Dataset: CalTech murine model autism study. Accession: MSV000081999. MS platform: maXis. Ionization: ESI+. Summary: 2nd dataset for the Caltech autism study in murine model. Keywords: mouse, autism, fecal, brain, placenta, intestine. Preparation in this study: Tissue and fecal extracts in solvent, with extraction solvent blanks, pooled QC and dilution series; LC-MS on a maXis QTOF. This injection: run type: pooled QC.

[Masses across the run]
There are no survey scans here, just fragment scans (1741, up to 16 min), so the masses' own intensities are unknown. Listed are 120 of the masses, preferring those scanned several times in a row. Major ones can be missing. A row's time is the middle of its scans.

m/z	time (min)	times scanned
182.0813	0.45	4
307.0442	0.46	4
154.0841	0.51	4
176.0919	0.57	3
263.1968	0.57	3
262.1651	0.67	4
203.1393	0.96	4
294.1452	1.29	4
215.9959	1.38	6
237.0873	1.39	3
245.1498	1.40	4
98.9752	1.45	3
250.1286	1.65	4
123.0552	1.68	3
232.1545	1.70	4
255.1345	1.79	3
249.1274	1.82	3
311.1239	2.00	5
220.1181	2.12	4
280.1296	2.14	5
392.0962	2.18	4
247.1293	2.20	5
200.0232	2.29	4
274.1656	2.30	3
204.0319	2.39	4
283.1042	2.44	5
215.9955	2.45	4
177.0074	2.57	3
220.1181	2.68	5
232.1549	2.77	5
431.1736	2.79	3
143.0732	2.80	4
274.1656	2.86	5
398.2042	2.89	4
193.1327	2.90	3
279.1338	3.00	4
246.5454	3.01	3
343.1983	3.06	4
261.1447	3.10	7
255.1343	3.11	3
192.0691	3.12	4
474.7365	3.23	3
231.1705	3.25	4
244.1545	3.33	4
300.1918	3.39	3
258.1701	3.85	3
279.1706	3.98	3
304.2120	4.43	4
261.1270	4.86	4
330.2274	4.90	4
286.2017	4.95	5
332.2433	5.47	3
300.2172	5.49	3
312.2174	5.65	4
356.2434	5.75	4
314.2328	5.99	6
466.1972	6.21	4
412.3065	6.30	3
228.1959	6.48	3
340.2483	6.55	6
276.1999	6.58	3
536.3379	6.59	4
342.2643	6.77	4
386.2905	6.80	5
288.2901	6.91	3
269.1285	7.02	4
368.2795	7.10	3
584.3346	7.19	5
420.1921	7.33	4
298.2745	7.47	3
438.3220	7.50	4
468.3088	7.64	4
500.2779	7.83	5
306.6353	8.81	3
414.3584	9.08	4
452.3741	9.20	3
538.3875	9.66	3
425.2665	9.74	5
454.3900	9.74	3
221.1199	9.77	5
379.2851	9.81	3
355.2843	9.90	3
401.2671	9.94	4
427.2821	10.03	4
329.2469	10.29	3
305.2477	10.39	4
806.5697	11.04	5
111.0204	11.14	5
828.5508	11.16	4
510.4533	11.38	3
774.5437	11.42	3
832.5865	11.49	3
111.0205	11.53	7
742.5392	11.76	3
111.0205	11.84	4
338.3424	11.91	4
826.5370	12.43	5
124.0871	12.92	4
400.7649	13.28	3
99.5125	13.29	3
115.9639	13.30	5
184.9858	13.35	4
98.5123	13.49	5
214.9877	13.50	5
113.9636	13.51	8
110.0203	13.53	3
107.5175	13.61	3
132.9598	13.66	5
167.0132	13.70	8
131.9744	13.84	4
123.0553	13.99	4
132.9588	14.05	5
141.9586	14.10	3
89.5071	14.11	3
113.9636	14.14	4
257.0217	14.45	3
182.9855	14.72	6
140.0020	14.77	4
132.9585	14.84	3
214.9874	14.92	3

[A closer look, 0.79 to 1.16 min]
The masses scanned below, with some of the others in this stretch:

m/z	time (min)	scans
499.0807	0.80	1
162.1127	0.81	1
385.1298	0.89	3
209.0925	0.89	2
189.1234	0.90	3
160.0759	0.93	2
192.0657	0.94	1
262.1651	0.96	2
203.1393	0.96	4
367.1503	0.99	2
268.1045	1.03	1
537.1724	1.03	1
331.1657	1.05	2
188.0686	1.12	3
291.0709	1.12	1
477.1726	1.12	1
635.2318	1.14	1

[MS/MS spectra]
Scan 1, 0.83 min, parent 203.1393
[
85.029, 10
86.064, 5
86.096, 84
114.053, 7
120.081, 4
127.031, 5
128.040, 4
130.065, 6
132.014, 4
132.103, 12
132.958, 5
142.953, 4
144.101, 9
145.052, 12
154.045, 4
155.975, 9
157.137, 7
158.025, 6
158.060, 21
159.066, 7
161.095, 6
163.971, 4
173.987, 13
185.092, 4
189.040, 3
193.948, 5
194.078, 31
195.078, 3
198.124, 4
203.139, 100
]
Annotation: Assigned product ions: 132.103 C6H14NO2+, 120.081 C8H10N+, 86.096 C5H12N+, 85.029 C4H5O2+. Likely formula C9H18N2O3 ([M+H]+, ion C9H19N2O3+).
Structure candidates for C9H18N2O3 [M+H]+, most likely first: Ala-Ile, CCC(C)C(NC(=O)C(C)N)C(=O)O 0.07; Leu-ala, CC(C)CC(N)C(=O)NC(C)C(=O)O 0.06; Ala-Leu, CC(C)CC(NC(=O)C(C)N)C(=O)O 0.04; other 0.83

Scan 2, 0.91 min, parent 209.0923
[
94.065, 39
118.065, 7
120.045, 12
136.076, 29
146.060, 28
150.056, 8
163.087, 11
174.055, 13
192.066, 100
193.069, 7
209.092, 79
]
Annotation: Putatively Kynurenine (C10H12N2O3, [M+H]+): Nc1ccccc1C(=O)CC(N)C(=O)O A positional isomer or stereoisomer could give the same spectrum.

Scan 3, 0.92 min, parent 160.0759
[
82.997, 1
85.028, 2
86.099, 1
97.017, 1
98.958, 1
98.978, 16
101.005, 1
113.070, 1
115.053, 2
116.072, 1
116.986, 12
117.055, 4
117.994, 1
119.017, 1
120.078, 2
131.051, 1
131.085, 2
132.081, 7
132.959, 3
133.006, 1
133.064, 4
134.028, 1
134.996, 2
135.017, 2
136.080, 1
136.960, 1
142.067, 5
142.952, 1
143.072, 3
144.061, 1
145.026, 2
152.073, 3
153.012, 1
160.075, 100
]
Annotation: Mass differences fit CO to 132.081. Likely formula C10H9NO ([M+H]+, ion C10H10NO+).

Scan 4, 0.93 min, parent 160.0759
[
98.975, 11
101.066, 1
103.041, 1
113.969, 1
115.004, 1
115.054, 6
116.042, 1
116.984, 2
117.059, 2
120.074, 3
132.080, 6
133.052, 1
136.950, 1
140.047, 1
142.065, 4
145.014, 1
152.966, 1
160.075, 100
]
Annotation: Mass differences fit H2O to 142.065, CO to 132.080, CH3NO to 115.054. Likely formula C10H9NO ([M+H]+, ion C10H10NO+).
Structure candidates for C10H9NO [M+H]+, most likely first: 8-Hydroxyquinaldine, Cc1ccc2cccc(O)c2n1 0.22; Methoxybenzaldehyde, Cc1cc(O)nc2ccccc12 0.09; Hydroxymethylquinoline, Cc1cc(O)c2ccccc2n1 0.05; Nc1cccc2c1C1OC1C=C2 (in silico) 0.03; C1=CC2OC2c2ccccc2N1 (in silico) 0.03; other 0.58

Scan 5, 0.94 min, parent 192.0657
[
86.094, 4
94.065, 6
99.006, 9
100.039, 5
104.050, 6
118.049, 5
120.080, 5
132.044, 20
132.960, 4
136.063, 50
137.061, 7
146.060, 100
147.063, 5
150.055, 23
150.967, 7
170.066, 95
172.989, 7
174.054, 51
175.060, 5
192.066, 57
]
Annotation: Appears at about the same time as scan 2, and together they fit one molecule, C10H12N2O3, as [M+H]+ there and [M+H-NH3]+ here. So this ion is probably C10H10NO3+.

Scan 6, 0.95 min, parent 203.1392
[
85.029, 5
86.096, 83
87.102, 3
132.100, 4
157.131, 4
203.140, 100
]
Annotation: Likely formula C9H18N2O3 ([M+H]+, ion C9H19N2O3+). Class: Carboxylic acids and derivatives. This scan alone may not settle the call.
Structure candidates for C9H18N2O3 [M+H]+, most likely first: Ala-Ile, CCC(C)C(NC(=O)C(C)N)C(=O)O 0.07; Ala-Leu, CC(C)CC(NC(=O)C(C)N)C(=O)O 0.06; Leu-ala, CC(C)CC(N)C(=O)NC(C)C(=O)O 0.04; other 0.83

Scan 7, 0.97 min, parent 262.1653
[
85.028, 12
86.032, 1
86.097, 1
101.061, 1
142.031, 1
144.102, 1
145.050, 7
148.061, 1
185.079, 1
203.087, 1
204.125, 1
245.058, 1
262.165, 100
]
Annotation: Fragments: 148.061 C5H10NO4+, 145.050 C6H9O4+, 144.102 C7H14NO2+, 86.097 C5H12N+, 85.028 C4H5O2+. acylcarnitine; CAR 5:0;O; C12H23NO5; [M+H]+. The places of the oxygens and of any double bond are not determined.

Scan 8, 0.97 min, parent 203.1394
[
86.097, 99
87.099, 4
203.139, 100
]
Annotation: Likely formula C9H18N2O3 ([M+H]+, ion C9H19N2O3+). This scan alone may not settle the call.
Structure candidates for C9H18N2O3 [M+H]+, most likely first: Ala-Ile, CCC(C)C(NC(=O)C(C)N)C(=O)O 0.07; Ala-Leu, CC(C)CC(NC(=O)C(C)N)C(=O)O 0.06; Leu-ala, CC(C)CC(N)C(=O)NC(C)C(=O)O 0.04; other 0.83

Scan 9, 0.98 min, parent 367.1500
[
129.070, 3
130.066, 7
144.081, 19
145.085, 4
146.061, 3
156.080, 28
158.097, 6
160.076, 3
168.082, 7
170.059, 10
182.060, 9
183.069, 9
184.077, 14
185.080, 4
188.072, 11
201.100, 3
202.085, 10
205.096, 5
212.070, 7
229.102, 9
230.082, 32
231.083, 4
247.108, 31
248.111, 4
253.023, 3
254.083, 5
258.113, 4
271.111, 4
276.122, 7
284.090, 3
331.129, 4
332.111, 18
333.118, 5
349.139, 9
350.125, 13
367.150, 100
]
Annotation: Mass differences fit H2O to 349.139, 2 H2O to 331.129, C6H10O5 to 205.096. Low-mass fragments fit 158.097 C11H12N+, 144.081 C10H10N+, 129.070 C10H9+.

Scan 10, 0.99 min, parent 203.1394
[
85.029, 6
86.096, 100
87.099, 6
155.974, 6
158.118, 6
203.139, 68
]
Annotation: Assigned product ions: 158.118 C8H16NO2+, 86.096 C5H12N+, 85.029 C4H5O2+. Likely formula C9H18N2O3 ([M+H]+, ion C9H19N2O3+).
Structure candidates for C9H18N2O3 [M+H]+, most likely first: Ala-Ile, CCC(C)C(NC(=O)C(C)N)C(=O)O 0.08; Ala-Leu, CC(C)CC(NC(=O)C(C)N)C(=O)O 0.06; Leu-ala, CC(C)CC(N)C(=O)NC(C)C(=O)O 0.05; other 0.81

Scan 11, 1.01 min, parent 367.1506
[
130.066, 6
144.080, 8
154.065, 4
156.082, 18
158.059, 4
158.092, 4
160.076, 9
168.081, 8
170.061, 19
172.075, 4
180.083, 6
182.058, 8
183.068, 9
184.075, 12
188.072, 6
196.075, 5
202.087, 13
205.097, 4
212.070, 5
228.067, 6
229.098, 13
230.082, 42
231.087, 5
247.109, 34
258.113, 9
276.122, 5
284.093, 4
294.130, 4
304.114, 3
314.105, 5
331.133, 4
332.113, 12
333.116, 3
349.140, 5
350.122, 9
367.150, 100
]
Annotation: Mass differences fit H2O to 349.140, H2O + NH3 to 332.113, C6H10O5 to 205.097. [M+H]+ of C17H22N2O7; probably 1-beta-D-Glucopyranosyl-L-tryptophan, NC(Cc1cn(C2OC(CO)C(O)C(O)C2O)c2ccccc12)C(=O)O or a near isomer.

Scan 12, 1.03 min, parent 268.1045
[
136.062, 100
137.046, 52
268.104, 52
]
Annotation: Mass differences fit C5H8O4 to 136.062. [M+H]+ of C10H13N5O4, probably Adenosine, Nc1ncnc2c1ncn2C1OC(CO)C(O)C1O.
Structure candidates for C10H13N5O4 [M+H]+, most likely first: Adenosine, Nc1ncnc2c1ncn2C1OC(CO)C(O)C1O 0.83; other 0.17

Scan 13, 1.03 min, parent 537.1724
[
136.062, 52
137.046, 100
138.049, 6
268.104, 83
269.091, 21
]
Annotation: The ion is C20H25N8O10+. Class: Purine nucleosides.

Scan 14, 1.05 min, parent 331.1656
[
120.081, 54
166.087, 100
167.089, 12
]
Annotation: Peaks explained: 166.087 C9H12NO2+, 120.081 C8H10N+. The ion is C18H23N2O4+.

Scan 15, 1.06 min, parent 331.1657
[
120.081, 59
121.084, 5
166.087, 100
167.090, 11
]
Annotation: The ion is C18H23N2O4+.

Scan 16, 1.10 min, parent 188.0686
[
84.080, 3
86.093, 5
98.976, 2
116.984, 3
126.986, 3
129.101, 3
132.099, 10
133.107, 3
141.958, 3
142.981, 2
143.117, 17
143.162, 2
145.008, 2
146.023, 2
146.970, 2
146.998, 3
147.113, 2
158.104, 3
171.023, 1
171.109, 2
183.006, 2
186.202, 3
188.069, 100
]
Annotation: Mass differences fit C3H6 to 146.023. The ion is C9H11NNaO2+. This ion alone may not settle the call.

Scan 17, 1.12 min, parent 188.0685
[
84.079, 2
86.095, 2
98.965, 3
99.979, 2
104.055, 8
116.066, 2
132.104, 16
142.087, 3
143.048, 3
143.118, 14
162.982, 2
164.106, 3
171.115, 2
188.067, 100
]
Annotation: Mass differences fit CH3NO to 143.048. The ion is C9H11NNaO2+. This ion alone may not settle the call.

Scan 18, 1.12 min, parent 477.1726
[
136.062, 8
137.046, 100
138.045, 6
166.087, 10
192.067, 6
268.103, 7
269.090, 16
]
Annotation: Low-mass fragments fit 166.087 C9H12NO2+, 137.046 C5H5N4O+.

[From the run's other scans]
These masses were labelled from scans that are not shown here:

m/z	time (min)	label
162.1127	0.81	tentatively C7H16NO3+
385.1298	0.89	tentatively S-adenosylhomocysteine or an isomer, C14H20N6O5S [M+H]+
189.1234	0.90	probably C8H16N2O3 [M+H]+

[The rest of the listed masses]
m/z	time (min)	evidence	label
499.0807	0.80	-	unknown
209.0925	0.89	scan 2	putatively Kynurenine, C10H12N2O3 [M+H]+
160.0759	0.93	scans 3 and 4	probably C10H9NO [M+H]+
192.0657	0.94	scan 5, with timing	probably [M+H-NH3]+ of the molecule that gives 209.0925 (putatively Kynurenine)
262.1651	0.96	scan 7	CAR 5:0;O, C12H23NO5 [M+H]+
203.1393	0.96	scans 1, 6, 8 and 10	probably C9H18N2O3 [M+H]+
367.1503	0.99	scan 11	likely 1-beta-D-Glucopyranosyl-L-tryptophan or an isomer, C17H22N2O7 [M+H]+
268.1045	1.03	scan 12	likely Adenosine, C10H13N5O4 [M+H]+
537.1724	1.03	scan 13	C20H25N8O10+
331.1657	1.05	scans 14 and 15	C18H23N2O4+
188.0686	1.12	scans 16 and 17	probably C9H11NNaO2+
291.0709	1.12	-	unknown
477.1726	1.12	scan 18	unknown
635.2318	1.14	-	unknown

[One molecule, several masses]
- At 0.89 min, 2 masses probably come from one molecule, putatively Kynurenine (C10H12N2O3): 209.0925 [M+H]+ and 192.0657 [M+H-NH3]+.